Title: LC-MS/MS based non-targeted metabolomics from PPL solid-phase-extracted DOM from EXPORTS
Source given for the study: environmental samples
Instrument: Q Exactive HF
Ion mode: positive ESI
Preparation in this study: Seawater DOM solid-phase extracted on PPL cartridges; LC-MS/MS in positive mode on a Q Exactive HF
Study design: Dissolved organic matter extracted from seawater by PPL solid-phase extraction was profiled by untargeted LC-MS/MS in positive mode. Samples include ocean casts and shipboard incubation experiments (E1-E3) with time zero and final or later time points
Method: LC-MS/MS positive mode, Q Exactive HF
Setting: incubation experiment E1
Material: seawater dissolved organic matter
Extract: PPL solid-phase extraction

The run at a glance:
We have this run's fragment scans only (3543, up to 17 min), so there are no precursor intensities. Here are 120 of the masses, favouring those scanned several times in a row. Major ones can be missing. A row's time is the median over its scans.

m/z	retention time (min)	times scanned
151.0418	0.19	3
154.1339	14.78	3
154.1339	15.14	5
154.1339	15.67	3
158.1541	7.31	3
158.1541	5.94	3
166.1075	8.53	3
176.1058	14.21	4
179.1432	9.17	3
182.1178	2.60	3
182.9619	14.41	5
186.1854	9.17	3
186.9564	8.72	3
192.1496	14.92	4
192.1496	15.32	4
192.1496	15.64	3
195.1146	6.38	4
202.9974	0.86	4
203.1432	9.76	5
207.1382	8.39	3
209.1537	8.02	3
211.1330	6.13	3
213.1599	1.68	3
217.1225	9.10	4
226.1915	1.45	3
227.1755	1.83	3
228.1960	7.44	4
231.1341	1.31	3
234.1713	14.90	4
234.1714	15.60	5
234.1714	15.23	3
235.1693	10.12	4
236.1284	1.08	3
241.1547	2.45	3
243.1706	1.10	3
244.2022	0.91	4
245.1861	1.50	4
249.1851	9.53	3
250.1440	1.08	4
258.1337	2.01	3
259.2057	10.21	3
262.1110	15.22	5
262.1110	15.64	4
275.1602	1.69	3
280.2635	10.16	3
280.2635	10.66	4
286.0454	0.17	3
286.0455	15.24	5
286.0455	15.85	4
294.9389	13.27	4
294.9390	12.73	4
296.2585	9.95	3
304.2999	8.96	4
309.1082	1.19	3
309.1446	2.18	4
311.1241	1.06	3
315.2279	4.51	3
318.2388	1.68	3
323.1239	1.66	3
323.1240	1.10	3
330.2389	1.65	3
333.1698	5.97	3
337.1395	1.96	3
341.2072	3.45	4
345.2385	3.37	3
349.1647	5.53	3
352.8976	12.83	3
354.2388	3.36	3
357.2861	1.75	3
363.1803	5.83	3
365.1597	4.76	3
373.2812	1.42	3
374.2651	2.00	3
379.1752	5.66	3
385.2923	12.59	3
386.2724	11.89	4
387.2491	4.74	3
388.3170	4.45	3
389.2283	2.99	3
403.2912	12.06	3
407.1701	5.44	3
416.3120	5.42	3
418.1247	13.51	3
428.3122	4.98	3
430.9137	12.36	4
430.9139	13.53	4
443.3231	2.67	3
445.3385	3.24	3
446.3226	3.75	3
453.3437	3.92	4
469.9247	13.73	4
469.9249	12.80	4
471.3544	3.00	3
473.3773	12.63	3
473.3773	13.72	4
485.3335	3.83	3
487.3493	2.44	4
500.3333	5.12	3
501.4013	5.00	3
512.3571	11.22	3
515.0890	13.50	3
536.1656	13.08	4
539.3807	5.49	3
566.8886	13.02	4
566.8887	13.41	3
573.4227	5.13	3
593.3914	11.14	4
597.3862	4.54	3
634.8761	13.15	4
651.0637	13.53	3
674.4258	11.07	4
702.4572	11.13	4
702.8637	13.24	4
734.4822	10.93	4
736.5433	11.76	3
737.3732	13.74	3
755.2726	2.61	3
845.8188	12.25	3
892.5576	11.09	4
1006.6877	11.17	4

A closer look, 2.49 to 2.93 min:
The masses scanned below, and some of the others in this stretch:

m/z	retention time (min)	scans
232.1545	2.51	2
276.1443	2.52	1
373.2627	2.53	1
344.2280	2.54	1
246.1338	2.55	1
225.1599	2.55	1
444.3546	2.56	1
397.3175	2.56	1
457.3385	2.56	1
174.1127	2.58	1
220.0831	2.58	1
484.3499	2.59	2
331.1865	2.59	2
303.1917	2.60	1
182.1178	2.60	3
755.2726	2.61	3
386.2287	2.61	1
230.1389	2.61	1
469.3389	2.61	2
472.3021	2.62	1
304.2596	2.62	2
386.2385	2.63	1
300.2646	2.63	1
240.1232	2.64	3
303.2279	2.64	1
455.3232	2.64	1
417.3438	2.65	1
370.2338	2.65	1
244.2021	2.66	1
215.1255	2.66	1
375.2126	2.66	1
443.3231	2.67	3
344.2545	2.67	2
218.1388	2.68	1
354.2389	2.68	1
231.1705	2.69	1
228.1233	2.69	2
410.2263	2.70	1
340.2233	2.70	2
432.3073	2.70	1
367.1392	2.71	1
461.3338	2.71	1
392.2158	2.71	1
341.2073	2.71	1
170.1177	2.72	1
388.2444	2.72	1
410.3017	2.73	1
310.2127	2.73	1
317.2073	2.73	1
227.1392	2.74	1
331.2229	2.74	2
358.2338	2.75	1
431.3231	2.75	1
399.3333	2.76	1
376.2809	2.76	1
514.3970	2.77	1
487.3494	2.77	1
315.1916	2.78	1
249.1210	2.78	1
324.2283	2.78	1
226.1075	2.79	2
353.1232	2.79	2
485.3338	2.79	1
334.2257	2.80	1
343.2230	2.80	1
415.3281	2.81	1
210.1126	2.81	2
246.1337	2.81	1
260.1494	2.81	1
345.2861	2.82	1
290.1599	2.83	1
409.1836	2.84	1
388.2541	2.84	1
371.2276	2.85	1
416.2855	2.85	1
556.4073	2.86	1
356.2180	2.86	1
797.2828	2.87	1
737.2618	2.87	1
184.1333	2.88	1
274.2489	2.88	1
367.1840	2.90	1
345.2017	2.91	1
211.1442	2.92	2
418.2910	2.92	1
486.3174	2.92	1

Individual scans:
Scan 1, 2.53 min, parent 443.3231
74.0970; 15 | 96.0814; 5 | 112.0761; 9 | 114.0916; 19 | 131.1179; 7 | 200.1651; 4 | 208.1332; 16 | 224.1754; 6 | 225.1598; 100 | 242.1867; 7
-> Likely formula C22H42N4O5 ([M+H]+, ion C22H43N4O5+). A better scan would help confirm this.
Structure candidates for C22H42N4O5 [M+H]+, most likely first:
- 13% NCCCCCCNC(=O)CCCCC(=O)NCCCCCCNC(=O)CCC(=O)O (in silico)
- 87% none of these
Peak assignments:
- m/z 242.1867 C12H24N3O2+
- m/z 225.1598 C12H21N2O2+
- m/z 208.1332 C12H18NO2+
- m/z 200.1651 C11H22NO2+
- m/z 131.1179 C6H15N2O+
- m/z 114.0916 C6H12NO+
- m/z 112.0761 C6H10NO+
- m/z 96.0814 C6H10N+
- m/z 74.0970 C4H12N+

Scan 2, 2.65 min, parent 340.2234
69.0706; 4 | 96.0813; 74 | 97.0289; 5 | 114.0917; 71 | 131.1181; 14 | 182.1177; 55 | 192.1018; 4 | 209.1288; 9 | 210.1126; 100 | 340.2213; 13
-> Likely formula C17H29N3O4 ([M+H]+, ion C17H30N3O4+).
Peak assignments:
- m/z 340.2213 C17H30N3O4+ precursor
- m/z 210.1126 C11H16NO3+ loss of C6H14N2O
- m/z 209.1288 C11H17N2O2+ loss of C6H13NO2
- m/z 192.1018 C11H14NO2+ loss of C6H16N2O2
- m/z 182.1177 C10H16NO2+ loss of C7H14N2O2
- m/z 131.1181 C6H15N2O+
- m/z 114.0917 C6H12NO+
- m/z 97.0289 C5H5O2+
- m/z 96.0813 C6H10N+
- m/z 69.0706 C5H9+

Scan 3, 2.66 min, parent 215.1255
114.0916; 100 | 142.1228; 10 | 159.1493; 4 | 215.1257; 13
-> Ion formula probably C9H20NaO4+. This ion alone may not settle the call. Much of the strong signal is not assigned to this ion.

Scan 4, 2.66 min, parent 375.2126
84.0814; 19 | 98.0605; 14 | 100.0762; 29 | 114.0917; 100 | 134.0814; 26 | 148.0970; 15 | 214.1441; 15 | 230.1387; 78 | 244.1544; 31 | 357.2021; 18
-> Likely formula C17H30N2O7 ([M+H]+, ion C17H31N2O7+).
Peak assignments:
- m/z 244.1544 C12H22NO4+ loss of C5H9NO3
- m/z 230.1387 C11H20NO4+ loss of C6H11NO3
- m/z 214.1441 C11H20NO3+ loss of C6H11NO4
- m/z 148.0970 C6H14NO3+
- m/z 134.0814 C5H12NO3+
- m/z 114.0917 C6H12NO+
- m/z 100.0762 C5H10NO+
- m/z 98.0605 C5H8NO+
- m/z 84.0814 C5H10N+

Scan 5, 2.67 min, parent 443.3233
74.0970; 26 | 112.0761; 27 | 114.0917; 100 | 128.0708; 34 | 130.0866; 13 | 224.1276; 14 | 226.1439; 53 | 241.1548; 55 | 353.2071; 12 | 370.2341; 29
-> Likely formula C22H42N4O5 ([M+H]+, ion C22H43N4O5+). A better scan would help confirm this.
Structure candidates for C22H42N4O5 [M+H]+, most likely first:
- 12% NCCCCCCNC(=O)CCCCC(=O)NCCCCCCNC(=O)CCC(=O)O (in silico)
- 88% none of these
Peak assignments:
- m/z 370.2341 C18H32N3O5+ loss of C4H11N
- m/z 241.1548 C12H21N2O3+
- m/z 226.1439 C12H20NO3+
- m/z 224.1276 C10H16N4O2+•
- m/z 130.0866 C6H12NO2+
- m/z 128.0708 C6H10NO2+
- m/z 114.0917 C6H12NO+
- m/z 112.0761 C6H10NO+
- m/z 74.0970 C4H12N+

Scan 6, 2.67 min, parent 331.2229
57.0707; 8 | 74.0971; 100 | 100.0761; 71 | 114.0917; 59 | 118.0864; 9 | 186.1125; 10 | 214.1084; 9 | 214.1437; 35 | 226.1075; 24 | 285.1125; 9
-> Likely formula C16H30N2O5 ([M+H]+, ion C16H31N2O5+). A better scan would help confirm this.
Peak assignments:
- m/z 214.1437 C11H20NO3+ loss of C5H11NO2
- m/z 214.1084 C10H16NO4+ loss of C6H15NO
- m/z 186.1125 C9H16NO3+ loss of C7H15NO2
- m/z 118.0864 C5H12NO2+
- m/z 114.0917 C6H12NO+
- m/z 100.0761 C5H10NO+
- m/z 74.0971 C4H12N+
- m/z 57.0707 C4H9+

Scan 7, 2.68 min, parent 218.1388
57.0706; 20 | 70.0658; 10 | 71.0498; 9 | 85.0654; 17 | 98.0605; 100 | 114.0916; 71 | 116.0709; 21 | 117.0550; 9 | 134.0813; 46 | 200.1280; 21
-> Ion formula C10H20NO4+; adduct and structure open.
Peak assignments:
- m/z 200.1280 C10H18NO3+ loss of H2O
- m/z 134.0813 C5H12NO3+ loss of C5H8O
- m/z 117.0550 C5H9O3+ loss of C5H11NO
- m/z 116.0709 C5H10NO2+ loss of C5H10O2
- m/z 114.0916 C6H12NO+ loss of C4H8O3
- m/z 98.0605 C5H8NO+ loss of C5H12O3
- m/z 85.0654 C5H9O+ loss of C5H11NO3
- m/z 71.0498 C4H7O+ loss of C6H13NO3
- m/z 70.0658 C4H8N+ loss of C6H12O4
- m/z 57.0706 C4H9+ loss of C6H11NO4

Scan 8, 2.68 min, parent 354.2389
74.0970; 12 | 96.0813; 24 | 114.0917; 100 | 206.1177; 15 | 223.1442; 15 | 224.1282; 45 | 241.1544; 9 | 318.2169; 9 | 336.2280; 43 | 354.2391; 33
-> Ion formula C18H32N3O4+; adduct and structure open.
Peak assignments:
- m/z 354.2391 C18H32N3O4+ precursor
- m/z 224.1282 C12H18NO3+ loss of C6H14N2O
- m/z 223.1442 C12H19N2O2+ loss of C6H13NO2
- m/z 206.1177 C12H16NO2+ loss of C6H16N2O2
- m/z 114.0917 C6H12NO+
- m/z 96.0813 C6H10N+
- m/z 74.0970 C4H12N+

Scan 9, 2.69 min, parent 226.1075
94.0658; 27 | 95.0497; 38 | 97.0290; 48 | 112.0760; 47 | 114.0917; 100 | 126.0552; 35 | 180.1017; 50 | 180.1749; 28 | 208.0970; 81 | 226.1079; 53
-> Likely formula C11H15NO4 ([M+H]+, ion C11H16NO4+).
Peak assignments:
- m/z 226.1079 C11H16NO4+ precursor
- m/z 208.0970 C11H14NO3+ loss of H2O
- m/z 180.1017 C10H14NO2+ loss of CH2O2
- m/z 126.0552 C6H8NO2+ loss of C5H8O2
- m/z 114.0917 C6H12NO+ loss of C5H4O3
- m/z 112.0760 C6H10NO+ loss of C5H6O3
- m/z 97.0290 C5H5O2+ loss of C6H11NO2
- m/z 95.0497 C6H7O+ loss of C5H9NO3
- m/z 94.0658 C6H8N+ loss of C5H8O4

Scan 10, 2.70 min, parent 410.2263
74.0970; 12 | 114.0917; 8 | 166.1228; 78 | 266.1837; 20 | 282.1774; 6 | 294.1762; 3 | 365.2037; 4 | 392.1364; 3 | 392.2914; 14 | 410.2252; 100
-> Likely formula C18H33N3O6 ([M+Na]+, ion C18H33N3NaO6+). This ion alone may not settle the call.
Peak assignments:
- m/z 410.2252 C18H33N3NaO6+ precursor
- m/z 166.1228 C10H16NO+
- m/z 114.0917 C6H12NO+
- m/z 74.0970 C4H12N+

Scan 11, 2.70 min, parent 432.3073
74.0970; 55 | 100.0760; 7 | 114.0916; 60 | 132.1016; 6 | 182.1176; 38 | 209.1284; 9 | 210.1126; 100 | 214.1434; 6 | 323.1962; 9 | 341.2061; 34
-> Small ions: 114.0916 C6H12NO+, 100.0760 C5H10NO+, 74.0970 C4H12N+. No confident formula. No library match.

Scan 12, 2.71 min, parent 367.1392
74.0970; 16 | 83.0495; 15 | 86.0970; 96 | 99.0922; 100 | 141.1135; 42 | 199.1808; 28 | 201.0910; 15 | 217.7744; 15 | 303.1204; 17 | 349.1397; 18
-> Small ions: 141.1135 C6H13N4+, 99.0922 C5H11N2+, 86.0970 C5H12N+, 83.0495 C5H7O+, 74.0970 C4H12N+. Commonly read as 86.0970 (leucine or isoleucine immonium), though other structures fit. No confident formula. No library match.

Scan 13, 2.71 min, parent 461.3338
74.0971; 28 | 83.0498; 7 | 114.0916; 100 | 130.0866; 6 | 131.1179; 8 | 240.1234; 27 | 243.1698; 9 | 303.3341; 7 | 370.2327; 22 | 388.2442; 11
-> Small ions: 131.1179 C6H15N2O+, 130.0866 C6H12NO2+, 114.0916 C6H12NO+, 83.0498 C5H7O+, 74.0971 C4H12N+. Ranked ion formulas (unconfirmed): C22H45N4O6+ 0.19. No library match.

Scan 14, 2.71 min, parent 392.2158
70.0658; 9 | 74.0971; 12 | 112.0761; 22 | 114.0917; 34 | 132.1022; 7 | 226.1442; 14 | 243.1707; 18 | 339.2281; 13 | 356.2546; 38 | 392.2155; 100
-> Ion formula probably C18H31N3NaO5+. This ion alone may not settle the call.
Peak assignments:
- m/z 392.2155 C18H31N3NaO5+ precursor
- m/z 339.2281 C18H31N2O4+ loss of NNaO
- m/z 243.1707 C12H23N2O3+ loss of C6H8NNaO2
- m/z 226.1442 C12H20NO3+ loss of C6H11N2NaO2
- m/z 132.1022 C6H14NO2+
- m/z 114.0917 C6H12NO+
- m/z 112.0761 C6H10NO+
- m/z 74.0971 C4H12N+
- m/z 70.0658 C4H8N+

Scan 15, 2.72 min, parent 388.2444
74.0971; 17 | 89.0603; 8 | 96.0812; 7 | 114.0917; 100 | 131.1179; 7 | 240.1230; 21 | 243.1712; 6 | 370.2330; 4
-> Elutes with scan 10, and together they fit one molecule, C18H33N3O6, as [M+Na]+ there and [M+H]+ here. The ion is then C18H34N3O6+.
Peak assignments:
- m/z 243.1712 C12H23N2O3+ loss of C6H11NO3
- m/z 240.1230 C12H18NO4+ loss of C6H16N2O2
- m/z 131.1179 C6H15N2O+
- m/z 114.0917 C6H12NO+
- m/z 96.0812 C6H10N+
- m/z 89.0603 C4H9O2+
- m/z 74.0971 C4H12N+

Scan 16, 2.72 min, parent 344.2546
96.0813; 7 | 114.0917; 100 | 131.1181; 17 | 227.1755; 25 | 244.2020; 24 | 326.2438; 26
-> Likely formula C17H33N3O4 ([M+H]+, ion C17H34N3O4+).
Peak assignments:
- m/z 244.2020 C12H26N3O2+ loss of C5H8O2
- m/z 227.1755 C12H23N2O2+ loss of C5H11NO2
- m/z 131.1181 C6H15N2O+
- m/z 114.0917 C6H12NO+
- m/z 96.0813 C6H10N+

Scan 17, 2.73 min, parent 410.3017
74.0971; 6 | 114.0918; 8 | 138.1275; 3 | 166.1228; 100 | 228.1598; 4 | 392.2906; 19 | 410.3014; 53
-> Ion formula C22H40N3O4+; adduct and structure open.
Peak assignments:
- m/z 410.3014 C22H40N3O4+ precursor
- m/z 166.1228 C10H16NO+
- m/z 114.0918 C6H12NO+
- m/z 74.0971 C4H12N+

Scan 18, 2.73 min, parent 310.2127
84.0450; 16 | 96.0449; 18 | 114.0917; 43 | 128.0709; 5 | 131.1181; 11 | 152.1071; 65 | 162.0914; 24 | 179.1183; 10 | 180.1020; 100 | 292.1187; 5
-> Ion formula C16H28N3O3+; adduct and structure open.
Peak assignments:
- m/z 180.1020 C10H14NO2+ loss of C6H14N2O
- m/z 179.1183 C10H15N2O+ loss of C6H13NO2
- m/z 162.0914 C10H12NO+ loss of C6H16N2O2
- m/z 152.1071 C9H14NO+ loss of C7H14N2O2
- m/z 131.1181 C6H15N2O+ loss of C10H13NO2
- m/z 128.0709 C6H10NO2+ loss of C10H18N2O
- m/z 114.0917 C6H12NO+ loss of C10H16N2O2
- m/z 96.0449 C5H6NO+
- m/z 84.0450 C4H6NO+

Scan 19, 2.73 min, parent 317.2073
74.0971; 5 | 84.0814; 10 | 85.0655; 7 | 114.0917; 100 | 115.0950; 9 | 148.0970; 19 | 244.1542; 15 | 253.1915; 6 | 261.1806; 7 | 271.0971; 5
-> Likely formula C15H28N2O5 ([M+H]+, ion C15H29N2O5+).
Peak assignments:
- m/z 253.1915 C14H25N2O2+ loss of CH2O2 + H2O
- m/z 148.0970 C6H14NO3+ loss of C9H15NO2
- m/z 114.0917 C6H12NO+
- m/z 85.0655 C5H9O+
- m/z 84.0814 C5H10N+
- m/z 74.0971 C4H12N+

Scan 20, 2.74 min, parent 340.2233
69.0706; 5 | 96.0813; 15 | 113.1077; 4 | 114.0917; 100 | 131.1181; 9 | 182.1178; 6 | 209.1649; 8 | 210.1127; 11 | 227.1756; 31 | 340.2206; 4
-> Ion formula C17H30N3O4+; adduct and structure open.
Peak assignments:
- m/z 340.2206 C17H30N3O4+ precursor
- m/z 227.1756 C12H23N2O2+ loss of C5H7NO2
- m/z 210.1127 C11H16NO3+ loss of C6H14N2O
- m/z 209.1649 C12H21N2O+ loss of C5H9NO3
- m/z 182.1178 C10H16NO2+ loss of C7H14N2O2
- m/z 131.1181 C6H15N2O+
- m/z 114.0917 C6H12NO+
- m/z 113.1077 C6H13N2+
- m/z 96.0813 C6H10N+
- m/z 69.0706 C5H9+

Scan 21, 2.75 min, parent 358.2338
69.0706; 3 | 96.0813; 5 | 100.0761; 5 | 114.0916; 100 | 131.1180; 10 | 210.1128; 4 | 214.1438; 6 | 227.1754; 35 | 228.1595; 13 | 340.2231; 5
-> Likely formula C17H31N3O5 ([M+H]+, ion C17H32N3O5+).
Structure candidates for C17H31N3O5 [M+H]+, most likely first:
- 16% NC(=O)CCCCCNC(=O)CCCCCNC(=O)CCCC(=O)O (in silico)
- 84% none of these
Peak assignments:
- m/z 228.1595 C12H22NO3+ loss of C5H10N2O2
- m/z 227.1754 C12H23N2O2+ loss of C5H9NO3
- m/z 214.1438 C11H20NO3+ loss of C6H12N2O2
- m/z 131.1180 C6H15N2O+
- m/z 114.0916 C6H12NO+
- m/z 100.0761 C5H10NO+
- m/z 96.0813 C6H10N+

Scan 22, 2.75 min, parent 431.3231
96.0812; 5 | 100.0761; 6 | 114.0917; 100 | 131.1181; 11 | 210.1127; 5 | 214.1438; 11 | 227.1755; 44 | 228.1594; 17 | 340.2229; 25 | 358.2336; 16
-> Small ions: 131.1181 C6H15N2O+, 114.0917 C6H12NO+, 100.0761 C5H10NO+, 96.0812 C6H10N+. No confident formula. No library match.

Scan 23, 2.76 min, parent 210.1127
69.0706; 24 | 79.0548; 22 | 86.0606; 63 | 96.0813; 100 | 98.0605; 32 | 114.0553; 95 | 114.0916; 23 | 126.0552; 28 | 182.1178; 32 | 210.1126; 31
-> Ion formula C11H16NO3+; adduct and structure open.
Peak assignments:
- m/z 210.1126 C11H16NO3+ precursor
- m/z 182.1178 C10H16NO2+ loss of CO
- m/z 126.0552 C6H8NO2+ loss of C5H8O
- m/z 114.0916 C6H12NO+ loss of C5H4O2
- m/z 114.0553 C5H8NO2+ loss of C6H8O
- m/z 98.0605 C5H8NO+ loss of C6H8O2
- m/z 96.0813 C6H10N+ loss of C5H6O3
- m/z 86.0606 C4H8NO+ loss of C7H8O2
- m/z 79.0548 C6H7+ loss of C5H9NO3
- m/z 69.0706 C5H9+ loss of C6H7NO3

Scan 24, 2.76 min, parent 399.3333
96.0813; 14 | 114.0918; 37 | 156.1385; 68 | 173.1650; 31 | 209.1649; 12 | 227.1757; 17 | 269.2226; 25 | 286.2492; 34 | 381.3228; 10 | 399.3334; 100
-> Likely formula C21H42N4O3 ([M+H]+, ion C21H43N4O3+).
Peak assignments:
- m/z 399.3334 C21H43N4O3+ precursor
- m/z 381.3228 C21H41N4O2+ loss of H2O
- m/z 286.2492 C15H32N3O2+ loss of C6H11NO
- m/z 269.2226 C15H29N2O2+ loss of C6H14N2O
- m/z 227.1757 C12H23N2O2+ loss of C9H20N2O
- m/z 209.1649 C12H21N2O+ loss of C9H22N2O2
- m/z 173.1650 C9H21N2O+
- m/z 156.1385 C9H18NO+
- m/z 114.0918 C6H12NO+
- m/z 96.0813 C6H10N+

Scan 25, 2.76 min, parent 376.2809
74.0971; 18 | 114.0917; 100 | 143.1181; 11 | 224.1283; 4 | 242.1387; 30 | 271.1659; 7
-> Ion formula probably C18H38N3O5+. This ion alone may not settle the call.
Peak assignments:
- m/z 143.1181 C7H15N2O+
- m/z 114.0917 C6H12NO+
- m/z 74.0971 C4H12N+

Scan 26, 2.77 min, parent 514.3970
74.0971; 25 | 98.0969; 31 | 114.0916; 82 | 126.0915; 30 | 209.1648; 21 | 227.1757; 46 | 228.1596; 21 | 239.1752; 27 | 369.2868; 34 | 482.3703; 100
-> Small ions: 126.0915 C7H12NO+, 114.0916 C6H12NO+, 98.0969 C6H12N+, 74.0971 C4H12N+. No confident formula. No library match.

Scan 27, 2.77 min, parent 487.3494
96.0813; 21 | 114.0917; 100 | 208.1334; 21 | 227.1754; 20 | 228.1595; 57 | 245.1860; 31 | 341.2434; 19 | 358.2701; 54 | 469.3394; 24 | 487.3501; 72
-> Likely formula C24H46N4O6 ([M+H]+, ion C24H47N4O6+).
Peak assignments:
- m/z 487.3501 C24H47N4O6+ precursor
- m/z 469.3394 C24H45N4O5+ loss of H2O
- m/z 245.1860 C12H25N2O3+
- m/z 228.1595 C12H22NO3+
- m/z 227.1754 C12H23N2O2+
- m/z 208.1334 C12H18NO2+
- m/z 114.0917 C6H12NO+
- m/z 96.0813 C6H10N+

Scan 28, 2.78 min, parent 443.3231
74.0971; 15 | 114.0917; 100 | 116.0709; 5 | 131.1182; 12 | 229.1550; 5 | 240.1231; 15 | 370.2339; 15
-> Ranked ion formulas (unconfirmed): C22H43N4O5+ 0.70. The first would be C22H42N4O5 as [M+H]+. If C22H43N4O5+: assigned ions: 370.2339 C18H32N3O5+, 240.1231 C12H18NO4+, 229.1550 C11H21N2O3+, 131.1182 C6H15N2O+, 116.0709 C5H10NO2+, 114.0917 C6H12NO+, 74.0971 C4H12N+. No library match.

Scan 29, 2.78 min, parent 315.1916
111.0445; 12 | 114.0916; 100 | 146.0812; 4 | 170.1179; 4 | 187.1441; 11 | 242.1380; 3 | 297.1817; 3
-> Likely formula C15H26N2O5 ([M+H]+, ion C15H27N2O5+).
Peak assignments:
- m/z 187.1441 C9H19N2O2+ loss of C6H8O3
- m/z 114.0916 C6H12NO+
- m/z 111.0445 C6H7O2+

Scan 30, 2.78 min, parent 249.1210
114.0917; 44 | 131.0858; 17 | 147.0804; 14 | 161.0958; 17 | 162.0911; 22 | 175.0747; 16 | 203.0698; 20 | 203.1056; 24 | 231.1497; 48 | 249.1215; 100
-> Small ions: 114.0917 C6H12NO+. No confident formula. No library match.

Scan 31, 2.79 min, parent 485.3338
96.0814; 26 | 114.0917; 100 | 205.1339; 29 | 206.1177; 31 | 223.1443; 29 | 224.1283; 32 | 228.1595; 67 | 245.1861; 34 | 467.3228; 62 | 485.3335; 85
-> Likely formula C24H44N4O6 ([M+H]+, ion C24H45N4O6+). A better scan would help confirm this.
Peak assignments:
- m/z 485.3335 C24H45N4O6+ precursor
- m/z 245.1861 C12H25N2O3+
- m/z 228.1595 C12H22NO3+
- m/z 224.1283 C12H18NO3+
- m/z 223.1443 C12H19N2O2+
- m/z 206.1177 C12H16NO2+
- m/z 205.1339 C12H17N2O+
- m/z 114.0917 C6H12NO+
- m/z 96.0814 C6H10N+

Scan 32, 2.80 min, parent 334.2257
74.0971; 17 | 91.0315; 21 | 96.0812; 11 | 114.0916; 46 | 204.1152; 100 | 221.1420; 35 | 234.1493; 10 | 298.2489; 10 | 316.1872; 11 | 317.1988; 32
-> Small ions: 114.0916 C6H12NO+, 96.0812 C6H10N+, 74.0971 C4H12N+. Ranked ion formulas (unconfirmed): C16H33ClN3O2+ 0.11. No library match.

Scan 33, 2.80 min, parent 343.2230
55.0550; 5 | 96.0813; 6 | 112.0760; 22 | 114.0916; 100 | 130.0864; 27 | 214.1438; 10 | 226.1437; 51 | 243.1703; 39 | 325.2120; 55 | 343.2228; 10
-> Likely formula C17H30N2O5 ([M+H]+, ion C17H31N2O5+).
Peak assignments:
- m/z 343.2228 C17H31N2O5+ precursor
- m/z 243.1703 C12H23N2O3+ loss of C5H8O2
- m/z 226.1437 C12H20NO3+ loss of C5H11NO2
- m/z 214.1438 C11H20NO3+ loss of C6H11NO2
- m/z 130.0864 C6H12NO2+
- m/z 114.0916 C6H12NO+
- m/z 112.0760 C6H10NO+
- m/z 96.0813 C6H10N+
- m/z 55.0550 C4H7+

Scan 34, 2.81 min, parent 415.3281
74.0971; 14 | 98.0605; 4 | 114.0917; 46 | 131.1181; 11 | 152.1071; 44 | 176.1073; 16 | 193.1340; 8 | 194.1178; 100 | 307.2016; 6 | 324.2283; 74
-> Small ions: 152.1071 C9H14NO+, 131.1181 C6H15N2O+, 114.0917 C6H12NO+, 74.0971 C4H12N+. No confident formula. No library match.

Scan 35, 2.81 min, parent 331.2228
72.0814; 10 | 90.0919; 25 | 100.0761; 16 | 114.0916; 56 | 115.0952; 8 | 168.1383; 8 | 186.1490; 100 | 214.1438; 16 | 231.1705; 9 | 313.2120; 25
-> Likely formula C16H30N2O5 ([M+H]+, ion C16H31N2O5+).
Peak assignments:
- m/z 231.1705 C11H23N2O3+ loss of C5H8O2
- m/z 214.1438 C11H20NO3+ loss of C5H11NO2
- m/z 186.1490 C10H20NO2+ loss of C6H11NO3
- m/z 168.1383 C10H18NO+ loss of C6H13NO4
- m/z 114.0916 C6H12NO+
- m/z 100.0761 C5H10NO+
- m/z 90.0919 C4H12NO+
- m/z 72.0814 C4H10N+

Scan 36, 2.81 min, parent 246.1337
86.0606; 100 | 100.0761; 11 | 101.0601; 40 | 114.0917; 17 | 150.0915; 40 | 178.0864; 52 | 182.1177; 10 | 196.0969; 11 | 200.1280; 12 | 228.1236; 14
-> Likely formula C11H19NO5 ([M+H]+, ion C11H20NO5+).
Structure candidates for C11H19NO5 [M+H]+, most likely first:
- 17% 6-[(4-methoxy-4-oxobutyl)amino]-6-oxohexanoic acid, COC(=O)CCCNC(=O)CCCCC(=O)O
- 83% none of these
Peak assignments:
- m/z 228.1236 C11H18NO4+ loss of H2O
- m/z 200.1280 C10H18NO3+ loss of CH2O2
- m/z 196.0969 C10H14NO3+
- m/z 182.1177 C10H16NO2+ loss of CH2O2 + H2O
- m/z 178.0864 C10H12NO2+
- m/z 150.0915 C9H12NO+
- m/z 114.0917 C6H12NO+ loss of C5H8O4
- m/z 101.0601 C5H9O2+ loss of C6H11NO3
- m/z 100.0761 C5H10NO+ loss of C6H10O4
- m/z 86.0606 C4H8NO+ loss of C7H12O4

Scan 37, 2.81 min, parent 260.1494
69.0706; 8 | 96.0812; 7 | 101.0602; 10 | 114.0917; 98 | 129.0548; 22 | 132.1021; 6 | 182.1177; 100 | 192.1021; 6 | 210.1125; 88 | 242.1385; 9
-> Tentatively 6-(5-carboxypentylamino)-6-oxohexanoic acid, O=C(O)CCCCCNC(=O)CCCCC(=O)O or a related isomer (C12H21NO5, [M+H]+). Likely class: Fatty Acyls.
Structure candidates for C12H21NO5 [M+H]+, most likely first:
- 33% 6-(5-carboxypentylamino)-6-oxohexanoic acid, O=C(O)CCCCCNC(=O)CCCCC(=O)O
- 67% none of these
Peak assignments:
- m/z 242.1385 C12H20NO4+ loss of H2O
- m/z 210.1125 C11H16NO3+
- m/z 192.1021 C11H14NO2+
- m/z 182.1177 C10H16NO2+ loss of C2H6O3
- m/z 132.1021 C6H14NO2+ loss of C6H8O3
- m/z 129.0548 C6H9O3+ loss of C6H13NO2
- m/z 114.0917 C6H12NO+ loss of C6H10O4
- m/z 101.0602 C5H9O2+ loss of C7H13NO3
- m/z 96.0812 C6H10N+ loss of C6H12O5
- m/z 69.0706 C5H9+ loss of C7H13NO5

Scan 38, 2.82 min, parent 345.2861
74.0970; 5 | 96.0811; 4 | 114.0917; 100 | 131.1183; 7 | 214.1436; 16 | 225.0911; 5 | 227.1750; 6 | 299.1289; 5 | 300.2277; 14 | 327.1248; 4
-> Small ions: 131.1183 C6H15N2O+, 114.0917 C6H12NO+, 74.0970 C4H12N+. Ranked ion formulas (unconfirmed): C17H37N4O3+ 0.16. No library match.

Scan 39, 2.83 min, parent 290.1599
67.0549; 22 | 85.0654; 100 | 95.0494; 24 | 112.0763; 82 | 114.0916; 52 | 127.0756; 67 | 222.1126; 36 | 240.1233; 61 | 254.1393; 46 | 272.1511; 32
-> Likely formula C13H23NO6 ([M+H]+, ion C13H24NO6+).
Peak assignments:
- m/z 272.1511 C13H22NO5+ loss of H2O
- m/z 254.1393 C13H20NO4+ loss of 2 H2O
- m/z 240.1233 C12H18NO4+
- m/z 222.1126 C12H16NO3+
- m/z 127.0756 C7H11O2+ loss of C6H13NO4
- m/z 114.0916 C6H12NO+ loss of C7H12O5
- m/z 112.0763 C6H10NO+ loss of C7H14O5
- m/z 95.0494 C6H7O+ loss of C7H17NO5
- m/z 85.0654 C5H9O+
- m/z 67.0549 C5H7+

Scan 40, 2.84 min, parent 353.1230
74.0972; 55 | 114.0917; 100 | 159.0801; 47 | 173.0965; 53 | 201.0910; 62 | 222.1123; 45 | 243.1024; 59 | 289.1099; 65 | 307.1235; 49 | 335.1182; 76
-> Ion formula probably C17H21O8+. This ion alone may not settle the call.
Peak assignments:
- m/z 243.1024 C15H15O3+ loss of C2H6O5
- m/z 201.0910 C13H13O2+ loss of C4H8O6
- m/z 173.0965 C12H13O+ loss of C5H8O7
- m/z 159.0801 C11H11O+ loss of C6H10O7

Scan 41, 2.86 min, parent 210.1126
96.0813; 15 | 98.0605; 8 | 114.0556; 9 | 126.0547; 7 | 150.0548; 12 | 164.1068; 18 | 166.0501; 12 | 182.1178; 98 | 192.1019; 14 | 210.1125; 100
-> Ion formula C11H16NO3+; adduct and structure open.
Peak assignments:
- m/z 210.1125 C11H16NO3+ precursor
- m/z 192.1019 C11H14NO2+ loss of H2O
- m/z 182.1178 C10H16NO2+ loss of CO
- m/z 166.0501 C8H8NO3+ loss of C3H8
- m/z 164.1068 C10H14NO+ loss of CH2O2
- m/z 150.0548 C8H8NO2+ loss of C3H8O
- m/z 126.0547 C6H8NO2+ loss of C5H8O
- m/z 114.0556 C5H8NO2+ loss of C6H8O
- m/z 98.0605 C5H8NO+ loss of C6H8O2
- m/z 96.0813 C6H10N+ loss of C5H6O3

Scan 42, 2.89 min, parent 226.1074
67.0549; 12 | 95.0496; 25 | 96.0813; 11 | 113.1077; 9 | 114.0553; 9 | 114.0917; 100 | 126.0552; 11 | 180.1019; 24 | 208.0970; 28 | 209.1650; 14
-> Likely formula C11H15NO4 ([M+H]+, ion C11H16NO4+).
Structure candidates for C11H15NO4 [M+H]+, most likely first:
- 7% 4-(2,6-dioxopiperidin-1-yl)-2-ethylbut-2-enoic acid, CCC(=CCN1C(=O)CCCC1=O)C(=O)O
- 4% 6-(3-methyl-2,5-dioxopyrrol-1-yl)hexanoic acid, CC1=CC(=O)N(CCCCCC(=O)O)C1=O
- 4% O=C(O)CC=CCCN1C(=O)CCCC1=O (in silico)
- 85% none of these
Peak assignments:
- m/z 208.0970 C11H14NO3+ loss of H2O
- m/z 180.1019 C10H14NO2+ loss of CH2O2
- m/z 126.0552 C6H8NO2+ loss of C5H8O2
- m/z 114.0917 C6H12NO+ loss of C5H4O3
- m/z 114.0553 C5H8NO2+ loss of C6H8O2
- m/z 96.0813 C6H10N+ loss of C5H6O4
- m/z 95.0496 C6H7O+ loss of C5H9NO3
- m/z 67.0549 C5H7+ loss of C6H9NO4

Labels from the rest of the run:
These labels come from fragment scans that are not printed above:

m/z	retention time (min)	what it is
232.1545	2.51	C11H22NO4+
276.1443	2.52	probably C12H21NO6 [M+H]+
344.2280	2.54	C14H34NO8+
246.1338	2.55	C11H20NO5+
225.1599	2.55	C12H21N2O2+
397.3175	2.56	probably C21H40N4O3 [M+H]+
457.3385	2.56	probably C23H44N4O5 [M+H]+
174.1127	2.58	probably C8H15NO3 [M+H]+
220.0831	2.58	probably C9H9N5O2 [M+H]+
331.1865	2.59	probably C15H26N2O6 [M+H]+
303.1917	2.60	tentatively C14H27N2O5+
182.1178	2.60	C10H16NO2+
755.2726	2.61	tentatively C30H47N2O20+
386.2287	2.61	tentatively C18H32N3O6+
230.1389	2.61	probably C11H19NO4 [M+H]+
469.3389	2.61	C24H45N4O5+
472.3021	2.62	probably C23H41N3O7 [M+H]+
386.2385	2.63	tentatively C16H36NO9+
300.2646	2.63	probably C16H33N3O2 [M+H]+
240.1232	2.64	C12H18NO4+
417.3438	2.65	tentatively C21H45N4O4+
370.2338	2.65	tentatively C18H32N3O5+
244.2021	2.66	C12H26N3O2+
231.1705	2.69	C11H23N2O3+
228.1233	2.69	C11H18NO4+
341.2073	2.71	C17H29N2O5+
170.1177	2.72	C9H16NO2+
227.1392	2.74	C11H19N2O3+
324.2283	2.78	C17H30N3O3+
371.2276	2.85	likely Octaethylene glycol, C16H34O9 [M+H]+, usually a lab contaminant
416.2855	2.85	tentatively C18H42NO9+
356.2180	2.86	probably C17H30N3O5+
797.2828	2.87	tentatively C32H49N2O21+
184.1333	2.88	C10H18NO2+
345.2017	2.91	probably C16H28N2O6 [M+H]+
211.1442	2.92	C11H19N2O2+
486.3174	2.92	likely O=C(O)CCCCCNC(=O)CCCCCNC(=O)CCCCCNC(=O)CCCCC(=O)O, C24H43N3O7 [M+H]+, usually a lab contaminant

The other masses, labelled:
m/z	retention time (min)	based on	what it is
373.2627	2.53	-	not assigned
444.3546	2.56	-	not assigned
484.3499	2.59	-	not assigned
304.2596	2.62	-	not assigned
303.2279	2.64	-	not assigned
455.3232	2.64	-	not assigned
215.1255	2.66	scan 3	tentatively C9H20NaO4+ (the spectrum may be mixed)
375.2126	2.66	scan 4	probably C17H30N2O7 [M+H]+
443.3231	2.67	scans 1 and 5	probably C22H42N4O5 [M+H]+
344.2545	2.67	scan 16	probably C17H33N3O4 [M+H]+
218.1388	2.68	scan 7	C10H20NO4+
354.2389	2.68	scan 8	C18H32N3O4+
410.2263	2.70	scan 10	probably C18H33N3O6 [M+Na]+
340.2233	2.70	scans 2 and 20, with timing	probably [M+H-H2O]+ of the molecule that gives 358.2338 (C17H31N3O5)
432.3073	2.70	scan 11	not assigned
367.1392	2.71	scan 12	not assigned
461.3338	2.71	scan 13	not assigned
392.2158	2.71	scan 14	tentatively C18H31N3NaO5+
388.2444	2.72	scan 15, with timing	probably [M+H]+ of the molecule that gives 410.2263 (C18H33N3O6)
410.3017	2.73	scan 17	C22H40N3O4+
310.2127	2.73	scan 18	C16H28N3O3+
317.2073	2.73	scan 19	probably C15H28N2O5 [M+H]+
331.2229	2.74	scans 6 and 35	probably C16H30N2O5 [M+H]+
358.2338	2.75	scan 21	probably C17H31N3O5 [M+H]+
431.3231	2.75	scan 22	not assigned
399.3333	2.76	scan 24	probably C21H42N4O3 [M+H]+
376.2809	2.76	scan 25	tentatively C18H38N3O5+
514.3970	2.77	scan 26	not assigned
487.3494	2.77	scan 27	probably C24H46N4O6 [M+H]+
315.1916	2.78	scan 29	probably C15H26N2O5 [M+H]+
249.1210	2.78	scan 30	not assigned
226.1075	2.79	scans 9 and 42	probably C11H15NO4 [M+H]+
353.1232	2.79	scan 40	tentatively C17H21O8+
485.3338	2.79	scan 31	probably C24H44N4O6 [M+H]+
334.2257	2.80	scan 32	not assigned
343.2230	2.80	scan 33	probably C17H30N2O5 [M+H]+
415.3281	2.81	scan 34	not assigned
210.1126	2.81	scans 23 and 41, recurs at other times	C11H16NO3+ (perhaps background, or a peak's tail)
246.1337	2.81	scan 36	probably C11H19NO5 [M+H]+
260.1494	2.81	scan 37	tentatively 6-(5-carboxypentylamino)-6-oxohexanoic acid or an isomer, C12H21NO5 [M+H]+, usually a lab contaminant
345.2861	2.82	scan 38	not assigned
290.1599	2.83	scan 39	probably C13H23NO6 [M+H]+
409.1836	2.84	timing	probably [M+K]+ of the molecule that gives 371.2276 (likely Octaethylene glycol), usually a lab contaminant
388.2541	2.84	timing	probably [M+NH4]+ of the molecule that gives 371.2276 (likely Octaethylene glycol), usually a lab contaminant
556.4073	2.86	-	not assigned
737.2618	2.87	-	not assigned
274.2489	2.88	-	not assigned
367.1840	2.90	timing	probably [M+Na]+ of the molecule that gives 345.2017 (C16H28N2O6)
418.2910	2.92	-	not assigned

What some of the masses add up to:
- At 2.70 min, 2 masses probably come from one molecule, C18H33N3O6: 410.2263 [M+Na]+ and 388.2444 [M+H]+.
- At 2.75 min, 2 masses probably come from one molecule, C17H31N3O5: 358.2338 [M+H]+ and 340.2233 [M+H-H2O]+.
- At 2.85 min, 3 masses probably come from one molecule, likely Octaethylene glycol (C16H34O9), usually a lab contaminant: 371.2276 [M+H]+, 388.2541 [M+NH4]+ and 409.1836 [M+K]+.
- At 2.91 min, 2 masses probably come from one molecule, C16H28N2O6: 345.2017 [M+H]+ and 367.1840 [M+Na]+.